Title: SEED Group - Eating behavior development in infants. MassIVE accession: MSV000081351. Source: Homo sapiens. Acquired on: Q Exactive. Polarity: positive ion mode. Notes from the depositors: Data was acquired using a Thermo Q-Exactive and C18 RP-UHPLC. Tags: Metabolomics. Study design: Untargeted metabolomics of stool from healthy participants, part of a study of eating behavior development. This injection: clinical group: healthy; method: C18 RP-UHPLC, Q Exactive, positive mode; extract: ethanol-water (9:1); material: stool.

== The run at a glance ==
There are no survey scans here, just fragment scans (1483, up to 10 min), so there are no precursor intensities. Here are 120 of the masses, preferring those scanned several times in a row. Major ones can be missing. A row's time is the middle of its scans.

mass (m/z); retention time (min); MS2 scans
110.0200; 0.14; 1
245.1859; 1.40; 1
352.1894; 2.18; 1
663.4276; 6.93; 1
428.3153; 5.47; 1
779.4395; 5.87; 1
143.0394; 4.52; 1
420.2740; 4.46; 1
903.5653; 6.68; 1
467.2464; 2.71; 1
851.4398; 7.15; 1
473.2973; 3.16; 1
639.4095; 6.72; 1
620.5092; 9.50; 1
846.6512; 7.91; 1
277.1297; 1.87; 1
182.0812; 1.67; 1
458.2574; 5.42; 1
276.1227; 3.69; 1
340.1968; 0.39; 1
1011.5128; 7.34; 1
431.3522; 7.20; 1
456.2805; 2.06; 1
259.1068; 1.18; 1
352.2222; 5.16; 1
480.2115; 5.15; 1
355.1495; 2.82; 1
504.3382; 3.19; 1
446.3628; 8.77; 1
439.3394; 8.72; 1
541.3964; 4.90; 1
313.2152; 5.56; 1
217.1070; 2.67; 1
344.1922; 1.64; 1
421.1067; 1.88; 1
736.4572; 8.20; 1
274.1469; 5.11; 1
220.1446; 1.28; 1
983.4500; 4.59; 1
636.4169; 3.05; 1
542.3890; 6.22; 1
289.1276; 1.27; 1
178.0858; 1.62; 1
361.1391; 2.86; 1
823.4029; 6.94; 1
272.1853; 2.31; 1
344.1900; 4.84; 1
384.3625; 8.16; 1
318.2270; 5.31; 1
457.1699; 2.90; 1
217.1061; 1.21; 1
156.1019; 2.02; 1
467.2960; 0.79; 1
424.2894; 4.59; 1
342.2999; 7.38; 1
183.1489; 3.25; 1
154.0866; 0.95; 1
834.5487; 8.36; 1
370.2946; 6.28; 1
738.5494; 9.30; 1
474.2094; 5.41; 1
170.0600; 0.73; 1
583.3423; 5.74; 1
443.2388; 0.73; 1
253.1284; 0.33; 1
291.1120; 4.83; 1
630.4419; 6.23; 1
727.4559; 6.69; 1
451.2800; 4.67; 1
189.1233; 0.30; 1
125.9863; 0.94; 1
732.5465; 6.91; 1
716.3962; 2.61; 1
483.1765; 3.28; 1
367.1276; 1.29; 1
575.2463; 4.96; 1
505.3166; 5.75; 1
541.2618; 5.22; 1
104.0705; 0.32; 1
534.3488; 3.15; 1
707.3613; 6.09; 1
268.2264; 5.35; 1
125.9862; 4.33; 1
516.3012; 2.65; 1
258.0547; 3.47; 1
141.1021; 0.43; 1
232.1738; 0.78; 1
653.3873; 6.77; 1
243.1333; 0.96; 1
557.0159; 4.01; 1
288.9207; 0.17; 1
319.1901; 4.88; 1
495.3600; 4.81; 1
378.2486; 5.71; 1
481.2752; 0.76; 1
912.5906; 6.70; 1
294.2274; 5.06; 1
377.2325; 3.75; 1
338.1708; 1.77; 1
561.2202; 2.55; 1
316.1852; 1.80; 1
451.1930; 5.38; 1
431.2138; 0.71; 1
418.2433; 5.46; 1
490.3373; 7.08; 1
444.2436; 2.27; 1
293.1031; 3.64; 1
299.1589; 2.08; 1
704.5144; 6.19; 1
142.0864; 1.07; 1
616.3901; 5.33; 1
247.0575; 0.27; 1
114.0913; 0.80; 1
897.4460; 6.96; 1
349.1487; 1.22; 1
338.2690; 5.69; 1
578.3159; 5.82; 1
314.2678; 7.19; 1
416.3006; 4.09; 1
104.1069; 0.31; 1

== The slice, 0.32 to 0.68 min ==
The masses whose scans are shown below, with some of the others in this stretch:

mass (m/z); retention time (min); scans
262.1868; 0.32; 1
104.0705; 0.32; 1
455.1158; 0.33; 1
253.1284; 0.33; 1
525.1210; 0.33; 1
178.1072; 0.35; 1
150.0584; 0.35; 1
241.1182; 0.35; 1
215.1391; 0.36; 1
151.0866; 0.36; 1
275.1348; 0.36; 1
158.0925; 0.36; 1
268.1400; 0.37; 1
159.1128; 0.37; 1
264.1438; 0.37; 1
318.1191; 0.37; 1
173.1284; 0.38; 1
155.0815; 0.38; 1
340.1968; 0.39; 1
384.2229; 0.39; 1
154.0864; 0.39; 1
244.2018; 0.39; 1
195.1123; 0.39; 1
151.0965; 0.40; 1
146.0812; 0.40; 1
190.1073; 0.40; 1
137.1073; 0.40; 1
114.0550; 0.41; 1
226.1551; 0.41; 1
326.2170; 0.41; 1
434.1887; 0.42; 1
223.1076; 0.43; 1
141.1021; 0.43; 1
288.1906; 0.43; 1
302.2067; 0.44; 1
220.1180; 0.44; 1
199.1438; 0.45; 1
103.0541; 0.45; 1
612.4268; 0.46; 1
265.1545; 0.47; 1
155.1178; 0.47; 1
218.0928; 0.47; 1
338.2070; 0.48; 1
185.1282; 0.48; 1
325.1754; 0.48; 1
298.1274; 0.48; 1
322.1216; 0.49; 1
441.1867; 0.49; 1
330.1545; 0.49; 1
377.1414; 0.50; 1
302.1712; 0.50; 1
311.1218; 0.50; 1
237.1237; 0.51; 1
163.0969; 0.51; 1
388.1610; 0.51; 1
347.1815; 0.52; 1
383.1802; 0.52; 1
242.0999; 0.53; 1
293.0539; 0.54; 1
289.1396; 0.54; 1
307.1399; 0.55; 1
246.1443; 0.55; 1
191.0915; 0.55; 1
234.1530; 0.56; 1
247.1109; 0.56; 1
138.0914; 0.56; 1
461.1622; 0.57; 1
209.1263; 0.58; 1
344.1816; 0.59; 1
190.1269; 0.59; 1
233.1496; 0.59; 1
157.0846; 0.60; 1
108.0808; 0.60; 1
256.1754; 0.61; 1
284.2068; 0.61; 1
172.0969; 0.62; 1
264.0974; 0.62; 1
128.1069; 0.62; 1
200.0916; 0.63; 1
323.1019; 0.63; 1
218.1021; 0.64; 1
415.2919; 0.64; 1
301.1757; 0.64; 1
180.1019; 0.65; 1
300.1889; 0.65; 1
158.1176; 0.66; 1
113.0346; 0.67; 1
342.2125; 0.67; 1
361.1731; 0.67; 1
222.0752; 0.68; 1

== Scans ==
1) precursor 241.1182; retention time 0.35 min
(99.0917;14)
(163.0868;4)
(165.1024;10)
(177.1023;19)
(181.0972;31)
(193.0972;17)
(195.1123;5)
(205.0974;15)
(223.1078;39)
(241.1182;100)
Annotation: Likely formula C11H16N2O4 ([M+H]+, ion C11H17N2O4+). (p = 0.84).
Annotated peaks:
- 241.1182 C11H17N2O4+ precursor
- 223.1078 C11H15N2O3+
- 205.0974 C11H13N2O2+
- 195.1123 C10H15N2O2+
- 193.0972 C10H13N2O2+
- 181.0972 C9H13N2O2+
- 177.1023 C10H13N2O+
- 165.1024 C9H13N2O+
- 163.0868 C9H11N2O+
- 99.0917 C5H11N2+
Ranked candidates for C11H16N2O4 [M+H]+:
- 19% O=c1c(CCC(O)O)nc(O)c2n1CCCC2
- 5% O=C1C=C(NCCCO)C(=O)C=C1NCCO (in silico)
- 76% not listed

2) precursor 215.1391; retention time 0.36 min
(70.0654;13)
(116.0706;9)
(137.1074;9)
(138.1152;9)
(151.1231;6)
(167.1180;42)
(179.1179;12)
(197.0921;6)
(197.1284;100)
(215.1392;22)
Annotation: Likely formula C10H18N2O3 ([M+H]+, ion C10H19N2O3+). (p = 0.96).
Annotated peaks:
- 215.1392 C10H19N2O3+ precursor
- 197.1284 C10H17N2O2+
- 179.1179 C10H15N2O+
- 167.1180 C9H15N2O+
- 151.1231 C9H15N2+
- 137.1074 C8H13N2+
- 116.0706 C5H10NO2+
- 70.0654 C4H8N+

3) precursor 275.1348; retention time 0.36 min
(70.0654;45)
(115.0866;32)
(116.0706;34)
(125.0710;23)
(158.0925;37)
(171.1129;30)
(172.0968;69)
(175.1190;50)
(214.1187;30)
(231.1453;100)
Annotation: Likely formula C10H18N4O5 ([M+H]+, ion C10H19N4O5+). (p = 0.98). Likely class: Carboxylic acids and derivatives.
Annotated peaks:
- 231.1453 C9H19N4O3+
- 214.1187 C9H16N3O3+
- 175.1190 C6H15N4O2+
- 172.0968 C8H14NO3+
- 171.1129 C8H15N2O2+
- 158.0925 C6H12N3O2+
- 125.0710 C6H9N2O+
- 116.0706 C5H10NO2+
- 115.0866 C5H11N2O+
- 70.0654 C4H8N+
Ranked candidates for C10H18N4O5 [M+H]+:
- 22% CC(C(=O)O)C(=O)NC(CCCNC(=N)N)C(=O)O (in silico)
- 78% not listed

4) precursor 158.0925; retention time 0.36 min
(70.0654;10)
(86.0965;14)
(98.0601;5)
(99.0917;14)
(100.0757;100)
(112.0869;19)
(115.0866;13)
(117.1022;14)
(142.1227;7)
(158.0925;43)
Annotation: Composition C6H12N3O2+; not identified further. (p = 0.99).
Annotated peaks:
- 158.0925 C6H12N3O2+ precursor
- 115.0866 C5H11N2O+
- 112.0869 C5H10N3+
- 100.0757 C5H10NO+
- 99.0917 C5H11N2+
- 98.0601 C5H8NO+
- 86.0965 C5H12N+
- 70.0654 C4H8N+

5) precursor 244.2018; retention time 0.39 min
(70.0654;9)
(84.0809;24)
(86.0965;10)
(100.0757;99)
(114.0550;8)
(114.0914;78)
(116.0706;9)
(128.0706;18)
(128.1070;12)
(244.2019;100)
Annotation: Composition C12H26N3O2+; not identified further. (p = 1.00). Likely class: Carboxylic acids and derivatives.
Annotated peaks:
- 244.2019 C12H26N3O2+ precursor
- 128.1070 C7H14NO+
- 128.0706 C6H10NO2+
- 116.0706 C5H10NO2+
- 114.0914 C6H12NO+
- 114.0550 C5H8NO2+
- 100.0757 C5H10NO+
- 86.0965 C5H12N+
- 84.0809 C5H10N+
- 70.0654 C4H8N+

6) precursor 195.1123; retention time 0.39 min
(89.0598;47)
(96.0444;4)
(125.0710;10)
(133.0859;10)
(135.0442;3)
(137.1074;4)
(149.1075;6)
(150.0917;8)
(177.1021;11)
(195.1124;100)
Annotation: Best ion formula, uncertain: C10H15N2O2+. (p = 0.57).
Annotated peaks:
- 195.1124 C10H15N2O2+ precursor
- 177.1021 C10H13N2O+
- 150.0917 C9H12NO+
- 149.1075 C9H13N2+
- 137.1074 C8H13N2+
- 135.0442 C8H7O2+
- 125.0710 C6H9N2O+
- 96.0444 C5H6NO+

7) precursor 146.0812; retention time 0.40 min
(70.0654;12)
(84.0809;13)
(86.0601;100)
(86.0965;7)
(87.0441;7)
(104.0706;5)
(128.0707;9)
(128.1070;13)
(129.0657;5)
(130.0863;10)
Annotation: Composition C6H12NO3+; not identified further. May be an in-source fragment. (p = 1.00).
Annotated peaks:
- 128.0707 C6H10NO2+
- 104.0706 C4H10NO2+
- 87.0441 C4H7O2+
- 86.0601 C4H8NO+
- 84.0809 C5H10N+
- 70.0654 C4H8N+

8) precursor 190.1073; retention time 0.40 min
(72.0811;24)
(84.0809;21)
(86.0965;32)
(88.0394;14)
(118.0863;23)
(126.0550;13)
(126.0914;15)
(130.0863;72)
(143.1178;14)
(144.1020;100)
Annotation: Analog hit: 3-hydroxypentanoyl valine | CCC(O)CC(=O)NC(C(=O)O)C(C)C | [M+H]+ | delta -28.0313 | -C2H4. Formula C8H15NO4, [M+H]+. The formula is firmer than the structure.
Annotated peaks:
- 144.1020 C7H14NO2+
- 130.0863 C6H12NO2+
- 126.0914 C7H12NO+
- 126.0550 C6H8NO2+
- 118.0863 C5H12NO2+
- 88.0394 C3H6NO2+
- 86.0965 C5H12N+
- 72.0811 C4H10N+

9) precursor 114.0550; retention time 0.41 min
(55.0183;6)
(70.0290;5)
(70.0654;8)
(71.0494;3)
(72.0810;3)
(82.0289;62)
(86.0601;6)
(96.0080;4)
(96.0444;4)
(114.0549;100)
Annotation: Likely formula C5H7NO2 ([M+H]+, ion C5H8NO2+). (p = 0.94).
Annotated peaks:
- 114.0549 C5H8NO2+ precursor
- 96.0444 C5H6NO+
- 86.0601 C4H8NO+
- 82.0289 C4H4NO+
- 71.0494 C4H7O+
- 70.0654 C4H8N+
- 70.0290 C3H4NO+
- 55.0183 C3H3O+
Ranked candidates for C5H7NO2 [M+H]+:
- 11% 2-methoxy-1H-pyrrol-3-ol, COc1[nH]ccc1O
- 7% 3-methoxy-1,3-dihydropyrrol-2-one, COC1C=CNC1=O
- 6% 2-methoxy-1,2-dihydropyrrol-5-one, COC1C=CC(=O)N1 (in silico)
- 5% 4-methoxy-4H-oxazine, COC1C=CON=C1
- 3% COC(=O)C=CC=N (in silico)
- 68% not listed

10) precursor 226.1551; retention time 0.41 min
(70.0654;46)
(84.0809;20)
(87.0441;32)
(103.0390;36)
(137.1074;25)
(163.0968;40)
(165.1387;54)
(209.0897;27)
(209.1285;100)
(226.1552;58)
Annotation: Composition C11H20N3O2+; not identified further. (p = 0.94).
Annotated peaks:
- 226.1552 C11H20N3O2+ precursor
- 209.1285 C11H17N2O2+
- 165.1387 C10H17N2+
- 137.1074 C8H13N2+
- 87.0441 C4H7O2+
- 84.0809 C5H10N+
- 70.0654 C4H8N+

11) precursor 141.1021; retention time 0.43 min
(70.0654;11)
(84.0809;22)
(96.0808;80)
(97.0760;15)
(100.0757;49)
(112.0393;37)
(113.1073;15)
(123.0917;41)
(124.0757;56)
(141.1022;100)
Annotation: Composition C7H13N2O+; not identified further. (p = 0.96).
Annotated peaks:
- 141.1022 C7H13N2O+ precursor
- 124.0757 C7H10NO+
- 123.0917 C7H11N2+
- 113.1073 C6H13N2+
- 100.0757 C5H10NO+
- 97.0760 C5H9N2+
- 96.0808 C6H10N+
- 84.0809 C5H10N+
- 70.0654 C4H8N+

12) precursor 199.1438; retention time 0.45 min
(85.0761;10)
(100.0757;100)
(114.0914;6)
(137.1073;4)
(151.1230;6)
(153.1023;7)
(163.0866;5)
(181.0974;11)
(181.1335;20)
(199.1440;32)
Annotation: Composition C10H19N2O2+; not identified further. (p = 0.99).
Annotated peaks:
- 199.1440 C10H19N2O2+ precursor
- 181.1335 C10H17N2O+
- 153.1023 C8H13N2O+
- 151.1230 C9H15N2+
- 137.1073 C8H13N2+
- 114.0914 C6H12NO+
- 100.0757 C5H10NO+
- 85.0761 C4H9N2+

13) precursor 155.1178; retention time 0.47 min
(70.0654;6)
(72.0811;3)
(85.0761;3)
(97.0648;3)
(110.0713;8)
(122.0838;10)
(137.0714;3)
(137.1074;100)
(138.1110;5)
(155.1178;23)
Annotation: Composition C8H15N2O+; not identified further. (p = 1.00).
Annotated peaks:
- 155.1178 C8H15N2O+ precursor
- 137.1074 C8H13N2+
- 122.0838 C7H10N2+•
- 70.0654 C4H8N+
Ranked candidates for C8H14N2O [M+H]+:
- 10% (2-tert-butyl-1H-imidazol-5-yl)methanol, CC(C)(C)c1ncc(CO)[nH]1
- 5% (5-methyl-2-propan-2-yl-1H-imidazol-4-yl)methanol, Cc1[nH]c(C(C)C)nc1CO
- 4% (2-butyl-1H-imidazol-5-yl)methanol, CCCCc1ncc(CO)[nH]1
- 81% not listed

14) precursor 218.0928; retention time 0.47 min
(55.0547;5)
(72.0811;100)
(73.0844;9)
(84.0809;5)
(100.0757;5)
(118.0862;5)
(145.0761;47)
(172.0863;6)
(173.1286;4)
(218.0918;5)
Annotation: Level 4: C11H11N3O2 | [M+H]+.
Annotated peaks:
- 218.0918 C11H12N3O2+ precursor
- 172.0863 C10H10N3+
- 145.0761 C9H9N2+
- 55.0547 C4H7+

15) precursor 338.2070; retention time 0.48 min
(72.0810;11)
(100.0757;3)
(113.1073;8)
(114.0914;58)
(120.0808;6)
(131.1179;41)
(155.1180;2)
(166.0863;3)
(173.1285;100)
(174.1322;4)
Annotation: Tentative formulas, best first: C17H28N3O4+, score 0.63. Top candidate: [M+H]+ of C17H27N3O4. Under C17H28N3O4+: fragment formulas: 173.1285 C8H17N2O2+, 131.1179 C6H15N2O+, 120.0808 C8H10N+, 114.0914 C6H12NO+, 113.1073 C6H13N2+, 72.0810 C4H10N+. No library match.

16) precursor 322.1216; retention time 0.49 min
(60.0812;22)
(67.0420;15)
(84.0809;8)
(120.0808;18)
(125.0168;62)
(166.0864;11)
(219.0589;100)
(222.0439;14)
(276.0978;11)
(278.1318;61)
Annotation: Best ion formula, uncertain: C15H20N3O3S+. Another ion of the same compound would help confirm this. (p = 0.54).
Annotated peaks:
- 278.1318 C14H20N3OS+
- 219.0589 C11H11N2OS+
- 166.0864 C9H12NO2+
- 125.0168 C5H5N2S+
- 120.0808 C8H10N+
- 84.0809 C5H10N+
- 60.0812 C3H10N+

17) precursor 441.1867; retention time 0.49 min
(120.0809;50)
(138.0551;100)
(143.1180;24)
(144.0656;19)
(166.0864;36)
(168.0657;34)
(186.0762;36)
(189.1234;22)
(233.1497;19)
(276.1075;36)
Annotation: Likely formula C20H28N2O9 ([M+H]+, ion C20H29N2O9+). (p = 0.95).
Annotated peaks:
- 276.1075 C11H18NO7+
- 233.1497 C10H21N2O4+
- 189.1234 C8H17N2O3+
- 186.0762 C8H12NO4+
- 168.0657 C8H10NO3+
- 166.0864 C9H12NO2+
- 144.0656 C6H10NO3+
- 143.1180 C7H15N2O+
- 138.0551 C7H8NO2+
- 120.0809 C8H10N+

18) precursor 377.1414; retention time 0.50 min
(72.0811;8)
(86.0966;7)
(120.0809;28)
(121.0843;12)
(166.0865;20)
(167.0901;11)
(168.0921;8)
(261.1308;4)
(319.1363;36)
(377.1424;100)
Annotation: Small ions: 120.0809 C8H10N+, 86.0966 C5H12N+, 72.0811 C4H10N+. Possible markers: 120.0809 (phenylalanine immonium), 86.0966 (leucine or isoleucine immonium). No confident formula. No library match.

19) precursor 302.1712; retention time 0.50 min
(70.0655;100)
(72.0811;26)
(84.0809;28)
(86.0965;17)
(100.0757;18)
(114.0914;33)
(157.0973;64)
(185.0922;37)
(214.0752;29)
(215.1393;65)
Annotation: Likely formula C13H23N3O5 ([M+H]+, ion C13H24N3O5+). (p = 0.81).
Annotated peaks:
- 215.1393 C10H19N2O3+
- 185.0922 C8H13N2O3+
- 157.0973 C7H13N2O2+
- 114.0914 C6H12NO+
- 100.0757 C5H10NO+
- 86.0965 C5H12N+
- 84.0809 C5H10N+
- 72.0811 C4H10N+
- 70.0655 C4H8N+
Ranked candidates for C13H23N3O5 [M+H]+:
- 17% Ser-Pro-Val, CC(C)C(NC(=O)C1CCCN1C(=O)C(N)CO)C(=O)O
- 16% Pro-Ser-Val, CC(C)C(NC(=O)C(CO)NC(=O)C1CCCN1)C(=O)O
- 5% CCCC(NC(=O)C1CCCN1C(=O)C(N)CO)C(=O)O (in silico)
- 62% not listed

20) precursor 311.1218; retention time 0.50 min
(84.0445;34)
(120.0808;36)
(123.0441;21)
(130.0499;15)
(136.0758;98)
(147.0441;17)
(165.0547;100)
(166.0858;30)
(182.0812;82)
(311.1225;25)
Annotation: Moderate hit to alpha-Glutamyl-Tyrosine, NC(CCC(=O)O)C(=O)NC(Cc1ccc(O)cc1)C(=O)O; C14H18N2O6 as [M+H]+. The formula is firmer than the structure. Alternative with the same formula: Glutamyltyrosine (NC(CCC(O)=NC(Cc1ccc(O)cc1)C(=O)O)C(=O)O). Class: Organic acids and derivatives > Carboxylic acids and derivatives.
Annotated peaks:
- 311.1225 C14H19N2O6+ precursor
- 182.0812 C9H12NO3+
- 166.0858 C9H12NO2+
- 165.0547 C9H9O3+
- 147.0441 C9H7O2+
- 136.0758 C8H10NO+
- 130.0499 C5H8NO3+
- 123.0441 C7H7O2+
- 120.0808 C8H10N+
- 84.0445 C4H6NO+

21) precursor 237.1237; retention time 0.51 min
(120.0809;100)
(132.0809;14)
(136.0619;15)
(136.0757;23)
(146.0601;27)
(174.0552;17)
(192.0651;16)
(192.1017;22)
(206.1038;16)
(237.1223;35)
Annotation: Likely formula C12H16N2O3 ([M+H]+, ion C12H17N2O3+). (p = 0.84).
Annotated peaks:
- 237.1223 C12H17N2O3+ precursor
- 192.1017 C11H14NO2+
- 192.0651 C10H10NO3+
- 174.0552 C10H8NO2+
- 146.0601 C9H8NO+
- 136.0757 C8H10NO+
- 132.0809 C9H10N+
- 120.0809 C8H10N+

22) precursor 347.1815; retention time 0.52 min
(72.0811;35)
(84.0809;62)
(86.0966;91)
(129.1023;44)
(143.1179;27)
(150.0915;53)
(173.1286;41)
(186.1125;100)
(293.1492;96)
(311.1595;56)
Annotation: Likely formula C15H26N2O7 ([M+H]+, ion C15H27N2O7+). (p = 0.71).
Annotated peaks:
- 311.1595 C15H23N2O5+
- 293.1492 C15H21N2O4+
- 186.1125 C9H16NO3+
- 173.1286 C8H17N2O2+
- 150.0915 C9H12NO+
- 143.1179 C7H15N2O+
- 129.1023 C6H13N2O+
- 86.0966 C5H12N+
- 84.0809 C5H10N+
- 72.0811 C4H10N+

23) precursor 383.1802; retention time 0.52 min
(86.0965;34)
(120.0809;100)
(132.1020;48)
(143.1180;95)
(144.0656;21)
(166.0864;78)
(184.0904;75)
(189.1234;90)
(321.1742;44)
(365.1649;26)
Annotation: Best ion formula, uncertain: C14H28KN6O4+. Another ion of the same compound would help confirm this. (p = 0.56).
Annotated peaks:
- 189.1234 C8H17N2O3+
- 166.0864 C9H12NO2+
- 143.1180 C7H15N2O+
- 132.1020 C6H14NO2+
- 120.0809 C8H10N+
- 86.0965 C5H12N+

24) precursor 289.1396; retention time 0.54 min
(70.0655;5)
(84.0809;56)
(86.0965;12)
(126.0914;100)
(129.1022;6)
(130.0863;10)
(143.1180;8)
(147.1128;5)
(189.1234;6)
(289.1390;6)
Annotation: Likely formula C12H20N2O6 ([M+H]+, ion C12H21N2O6+). (p = 0.96). Likely class: Carboxylic acids and derivatives.
Annotated peaks:
- 289.1390 C12H21N2O6+ precursor
- 189.1234 C8H17N2O3+
- 147.1128 C6H15N2O2+
- 143.1180 C7H15N2O+
- 130.0863 C6H12NO2+
- 129.1022 C6H13N2O+
- 126.0914 C7H12NO+
- 86.0965 C5H12N+
- 84.0809 C5H10N+
- 70.0655 C4H8N+
Ranked candidates for C12H20N2O6 [M+H]+:
- 15% 6-acetamido-2-(3-carboxypropanoylamino)hexanoic acid, CC(=O)NCCCCC(NC(=O)CCC(=O)O)C(=O)O (in silico)
- 5% CC(=O)NC(CCCCNC(=O)CCC(=O)O)C(=O)O (in silico)
- 80% not listed

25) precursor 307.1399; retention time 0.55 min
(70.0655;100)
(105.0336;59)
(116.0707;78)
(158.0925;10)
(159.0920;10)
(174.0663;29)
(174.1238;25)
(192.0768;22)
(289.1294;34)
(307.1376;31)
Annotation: Likely formula C14H18N4O4 ([M+H]+, ion C14H19N4O4+). (p = 0.82).
Annotated peaks:
- 307.1376 C14H19N4O4+ precursor
- 289.1294 C14H17N4O3+
- 192.0768 C9H10N3O2+
- 174.0663 C9H8N3O+
- 159.0920 C10H11N2+
- 158.0925 C6H12N3O2+
- 116.0707 C5H10NO2+
- 105.0336 C7H5O+
- 70.0655 C4H8N+

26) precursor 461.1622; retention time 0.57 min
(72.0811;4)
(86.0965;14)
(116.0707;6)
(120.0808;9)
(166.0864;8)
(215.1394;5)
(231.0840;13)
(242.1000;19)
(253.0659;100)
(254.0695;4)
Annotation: Small ions: 120.0808 C8H10N+, 116.0707 C5H10NO2+, 86.0965 C5H12N+. Tentative formulas, best first: C16H33N2O9S2+, score 0.12. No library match.

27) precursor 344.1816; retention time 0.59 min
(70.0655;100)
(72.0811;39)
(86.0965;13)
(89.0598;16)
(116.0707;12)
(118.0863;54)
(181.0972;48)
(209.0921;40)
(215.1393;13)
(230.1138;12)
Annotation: Likely formula C15H25N3O6 ([M+H]+, ion C15H26N3O6+). (p = 0.95).
Annotated peaks:
- 230.1138 C9H16N3O4+
- 215.1393 C10H19N2O3+
- 209.0921 C10H13N2O3+
- 181.0972 C9H13N2O2+
- 118.0863 C5H12NO2+
- 116.0707 C5H10NO2+
- 89.0598 C4H9O2+
- 86.0965 C5H12N+
- 72.0811 C4H10N+
- 70.0655 C4H8N+
Ranked candidates for C15H25N3O6 [M+H]+:
- 25% Glu-Pro-Val, CC(C)C(NC(=O)C1CCCN1C(=O)C(N)CCC(=O)O)C(=O)O
- 12% Glu-Val-Pro, CC(C)C(NC(=O)C(N)CCC(=O)O)C(=O)N1CCCC1C(=O)O
- 63% not listed

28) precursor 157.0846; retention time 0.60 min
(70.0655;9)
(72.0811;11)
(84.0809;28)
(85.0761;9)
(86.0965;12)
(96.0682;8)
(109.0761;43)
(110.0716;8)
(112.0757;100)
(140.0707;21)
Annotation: Small ions: 112.0757 C6H10NO+, 109.0761 C6H9N2+, 85.0761 C4H9N2+, 84.0809 C5H10N+. Possible markers: 84.0809 (lysine or pipecolate immonium). No confident formula. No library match.

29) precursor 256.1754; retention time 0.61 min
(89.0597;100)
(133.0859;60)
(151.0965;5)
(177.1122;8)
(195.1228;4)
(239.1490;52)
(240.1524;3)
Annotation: Likely pentaethylene glycol, OCCOCCOCCOCCOCCO or a close isomer (C10H22O6, [M+NH4]+). (p = 0.75). Likely class: Organooxygen compounds.
Annotated peaks:
- 239.1490 C10H23O6+
- 177.1122 C8H17O4+
- 151.0965 C6H15O4+
- 89.0597 C4H9O2+
Ranked candidates for C10H22O6 [M+NH4]+:
- 46% pentaethylene glycol, OCCOCCOCCOCCOCCO
- 54% not listed

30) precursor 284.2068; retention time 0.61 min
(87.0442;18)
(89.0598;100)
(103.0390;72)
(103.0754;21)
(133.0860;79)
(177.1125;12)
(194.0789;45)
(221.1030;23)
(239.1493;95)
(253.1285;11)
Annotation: Likely formula C12H26O6 ([M+NH4]+, ion C12H30NO6+). (p = 0.87).
Annotated peaks:
- 239.1493 C10H23O6+
- 103.0754 C5H11O2+
- 103.0390 C4H7O3+
- 89.0598 C4H9O2+
- 87.0442 C4H7O2+

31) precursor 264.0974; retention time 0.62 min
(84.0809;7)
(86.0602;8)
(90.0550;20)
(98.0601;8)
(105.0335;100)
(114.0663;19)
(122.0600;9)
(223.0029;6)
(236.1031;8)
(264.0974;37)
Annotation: Formula only (level 4): C12H13N3O4, [M+H]+.
Annotated peaks:
- 264.0974 C12H14N3O4+ precursor
- 236.1031 C11H14N3O3+
- 122.0600 C7H8NO+
- 114.0663 C4H8N3O+
- 105.0335 C7H5O+
- 98.0601 C5H8NO+
- 90.0550 C3H8NO2+
- 86.0602 C4H8NO+
- 84.0809 C5H10N+

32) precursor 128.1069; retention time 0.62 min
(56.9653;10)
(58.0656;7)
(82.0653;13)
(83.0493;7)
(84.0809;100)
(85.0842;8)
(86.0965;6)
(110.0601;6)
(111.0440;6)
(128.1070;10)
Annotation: Composition C7H14NO+; not identified further. (p = 1.00).
Annotated peaks:
- 128.1070 C7H14NO+ precursor
- 86.0965 C5H12N+
- 84.0809 C5H10N+
- 83.0493 C5H7O+
- 82.0653 C5H8N+
- 58.0656 C3H8N+
Ranked candidates:
- 16% 1-acetylpiperidine, CC(=O)N1CCCCC1 as [M+H]+
- 4% 3-Amino-5-methylhexanoic acid, CC(C)CC(N)CC(=O)O as [M+H-H2O]+
- 80% not listed

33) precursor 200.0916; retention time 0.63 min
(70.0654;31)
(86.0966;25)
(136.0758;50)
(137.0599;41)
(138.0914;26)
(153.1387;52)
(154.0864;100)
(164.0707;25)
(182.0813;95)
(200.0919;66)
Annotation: Likely formula C9H13NO4 ([M+H]+, ion C9H14NO4+). (p = 0.84).
Annotated peaks:
- 200.0919 C9H14NO4+ precursor
- 182.0813 C9H12NO3+
- 164.0707 C9H10NO2+
- 154.0864 C8H12NO2+
- 138.0914 C8H12NO+
- 137.0599 C8H9O2+
- 136.0758 C8H10NO+
- 86.0966 C5H12N+
- 70.0654 C4H8N+

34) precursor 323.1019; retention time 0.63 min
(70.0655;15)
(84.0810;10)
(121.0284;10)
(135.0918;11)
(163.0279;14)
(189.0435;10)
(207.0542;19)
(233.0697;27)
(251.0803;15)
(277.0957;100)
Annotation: Reads as metal adduct ion. (p = 0.51)

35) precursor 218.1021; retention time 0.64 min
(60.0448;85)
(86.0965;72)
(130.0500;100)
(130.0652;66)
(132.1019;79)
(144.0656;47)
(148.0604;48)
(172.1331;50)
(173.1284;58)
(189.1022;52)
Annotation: Likely formula C9H15NO5 ([M+H]+, ion C9H16NO5+). (p = 0.78). Likely class: Carboxylic acids and derivatives.
Annotated peaks:
- 148.0604 C5H10NO4+
- 144.0656 C6H10NO3+
- 132.1019 C6H14NO2+
- 130.0500 C5H8NO3+
- 86.0965 C5H12N+
- 60.0448 C2H6NO+

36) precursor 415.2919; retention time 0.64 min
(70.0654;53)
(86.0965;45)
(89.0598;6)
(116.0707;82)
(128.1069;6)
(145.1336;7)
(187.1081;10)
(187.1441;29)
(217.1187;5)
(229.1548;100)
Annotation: Best ion formula, uncertain: C20H39N4O5+. This spectrum alone may not be enough to confirm it. (p = 0.53).
Annotated peaks:
- 229.1548 C11H21N2O3+
- 217.1187 C9H17N2O4+
- 187.1441 C9H19N2O2+
- 187.1081 C8H15N2O3+
- 145.1336 C7H17N2O+
- 128.1069 C7H14NO+
- 116.0707 C5H10NO2+
- 86.0965 C5H12N+
- 70.0654 C4H8N+

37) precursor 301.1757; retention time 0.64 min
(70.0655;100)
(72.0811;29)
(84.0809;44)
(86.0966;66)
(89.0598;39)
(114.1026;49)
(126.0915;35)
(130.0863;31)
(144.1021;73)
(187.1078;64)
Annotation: Likely formula C14H24N2O5 ([M+H]+, ion C14H25N2O5+). (p = 0.71). Likely class: Carboxylic acids and derivatives.
Annotated peaks:
- 187.1078 C8H15N2O3+
- 144.1021 C7H14NO2+
- 130.0863 C6H12NO2+
- 126.0915 C7H12NO+
- 89.0598 C4H9O2+
- 86.0966 C5H12N+
- 84.0809 C5H10N+
- 72.0811 C4H10N+
- 70.0655 C4H8N+

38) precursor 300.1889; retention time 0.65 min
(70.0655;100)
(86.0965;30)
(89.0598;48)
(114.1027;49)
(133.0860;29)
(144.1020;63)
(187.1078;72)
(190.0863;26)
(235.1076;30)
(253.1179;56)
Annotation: Best ion formula, uncertain: C12H27N3NaO4+. Another ion of the same compound would help confirm this. (p = 0.53).
Annotated peaks:
- 187.1078 C8H15N2O3+
- 144.1020 C7H14NO2+
- 114.1027 C5H12N3+
- 89.0598 C4H9O2+
- 86.0965 C5H12N+
- 70.0655 C4H8N+

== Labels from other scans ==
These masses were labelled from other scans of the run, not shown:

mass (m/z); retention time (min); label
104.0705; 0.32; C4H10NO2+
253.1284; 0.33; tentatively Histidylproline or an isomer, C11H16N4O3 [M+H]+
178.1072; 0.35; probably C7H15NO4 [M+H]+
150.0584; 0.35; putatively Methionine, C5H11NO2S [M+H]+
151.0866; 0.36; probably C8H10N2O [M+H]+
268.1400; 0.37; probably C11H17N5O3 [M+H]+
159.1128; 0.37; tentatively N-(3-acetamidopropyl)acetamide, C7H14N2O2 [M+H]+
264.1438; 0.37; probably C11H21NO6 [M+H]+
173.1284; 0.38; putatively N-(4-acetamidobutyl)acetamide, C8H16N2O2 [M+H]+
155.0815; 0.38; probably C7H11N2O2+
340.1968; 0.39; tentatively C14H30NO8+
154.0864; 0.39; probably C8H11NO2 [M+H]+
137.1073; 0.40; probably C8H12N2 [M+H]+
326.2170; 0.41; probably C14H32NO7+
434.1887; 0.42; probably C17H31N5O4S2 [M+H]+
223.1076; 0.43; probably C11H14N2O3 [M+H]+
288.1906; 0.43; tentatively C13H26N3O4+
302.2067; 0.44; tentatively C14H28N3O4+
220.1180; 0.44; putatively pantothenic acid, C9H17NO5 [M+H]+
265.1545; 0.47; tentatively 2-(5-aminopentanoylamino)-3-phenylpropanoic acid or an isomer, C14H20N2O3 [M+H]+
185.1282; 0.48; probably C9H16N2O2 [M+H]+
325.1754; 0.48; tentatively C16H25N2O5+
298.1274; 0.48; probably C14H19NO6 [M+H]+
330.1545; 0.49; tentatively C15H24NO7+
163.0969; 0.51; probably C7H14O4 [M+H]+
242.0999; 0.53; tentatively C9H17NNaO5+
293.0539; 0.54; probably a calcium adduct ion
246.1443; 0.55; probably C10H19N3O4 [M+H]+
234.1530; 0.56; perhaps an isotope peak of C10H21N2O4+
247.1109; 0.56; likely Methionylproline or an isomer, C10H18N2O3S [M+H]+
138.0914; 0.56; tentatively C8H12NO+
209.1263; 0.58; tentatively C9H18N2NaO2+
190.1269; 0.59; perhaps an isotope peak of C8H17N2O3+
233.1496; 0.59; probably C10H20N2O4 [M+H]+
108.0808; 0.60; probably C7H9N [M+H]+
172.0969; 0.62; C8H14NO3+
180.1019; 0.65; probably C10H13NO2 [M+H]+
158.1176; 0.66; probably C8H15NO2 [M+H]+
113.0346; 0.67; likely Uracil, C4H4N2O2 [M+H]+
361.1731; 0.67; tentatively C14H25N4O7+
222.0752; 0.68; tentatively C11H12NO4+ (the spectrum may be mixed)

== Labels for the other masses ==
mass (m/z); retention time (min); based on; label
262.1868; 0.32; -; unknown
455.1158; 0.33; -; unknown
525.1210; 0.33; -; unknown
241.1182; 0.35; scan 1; probably C11H16N2O4 [M+H]+
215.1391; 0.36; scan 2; probably C10H18N2O3 [M+H]+
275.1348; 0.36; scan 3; probably C10H18N4O5 [M+H]+
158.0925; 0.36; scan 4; C6H12N3O2+
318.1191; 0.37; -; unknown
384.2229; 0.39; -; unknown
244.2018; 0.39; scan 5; C12H26N3O2+
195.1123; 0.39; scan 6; tentatively C10H15N2O2+
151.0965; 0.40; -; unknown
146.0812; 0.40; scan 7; C6H12NO3+
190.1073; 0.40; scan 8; probably C8H15NO4 [M+H]+
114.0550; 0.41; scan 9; probably C5H7NO2 [M+H]+
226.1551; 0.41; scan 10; C11H20N3O2+
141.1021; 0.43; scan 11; C7H13N2O+
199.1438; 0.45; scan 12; C10H19N2O2+
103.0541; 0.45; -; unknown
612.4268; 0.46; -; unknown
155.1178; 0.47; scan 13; C8H15N2O+
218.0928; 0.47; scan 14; probably C11H11N3O2 [M+H]+
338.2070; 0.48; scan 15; unknown
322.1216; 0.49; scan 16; tentatively C15H20N3O3S+
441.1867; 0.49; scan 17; probably C20H28N2O9 [M+H]+
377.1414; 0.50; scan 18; unknown
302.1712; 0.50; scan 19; probably C13H23N3O5 [M+H]+
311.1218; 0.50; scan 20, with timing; tentatively alpha-Glutamyl-Tyrosine or an isomer, C14H18N2O6 [M+H]+, though it may just be [M+Na]+ of the molecule that gives 289.1396 (C12H20N2O6)
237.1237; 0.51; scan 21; probably C12H16N2O3 [M+H]+
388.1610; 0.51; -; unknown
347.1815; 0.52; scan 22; probably C15H26N2O7 [M+H]+
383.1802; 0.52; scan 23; tentatively C14H28KN6O4+
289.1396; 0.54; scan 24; probably C12H20N2O6 [M+H]+
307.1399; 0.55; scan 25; probably C14H18N4O4 [M+H]+
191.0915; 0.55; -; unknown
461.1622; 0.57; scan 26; unknown
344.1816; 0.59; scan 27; probably C15H25N3O6 [M+H]+
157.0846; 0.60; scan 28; unknown
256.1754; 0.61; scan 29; likely pentaethylene glycol or an isomer, C10H22O6 [M+NH4]+, usually a lab contaminant
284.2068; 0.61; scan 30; probably C12H26O6 [M+NH4]+
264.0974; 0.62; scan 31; probably C12H13N3O4 [M+H]+
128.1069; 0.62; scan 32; C7H14NO+
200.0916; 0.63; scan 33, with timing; probably [M+H-H2O]+ of the molecule that gives 218.1021 (C9H15NO5)
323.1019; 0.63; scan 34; probably a metal adduct ion
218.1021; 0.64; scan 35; probably C9H15NO5 [M+H]+
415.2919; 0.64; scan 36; tentatively C20H39N4O5+
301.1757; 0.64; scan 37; probably C14H24N2O5 [M+H]+
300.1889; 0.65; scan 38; tentatively C12H27N3NaO4+
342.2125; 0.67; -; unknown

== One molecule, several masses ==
- At 0.64 min, 2 masses probably come from one molecule, C9H15NO5: 218.1021 [M+H]+ and 200.0916 [M+H-H2O]+.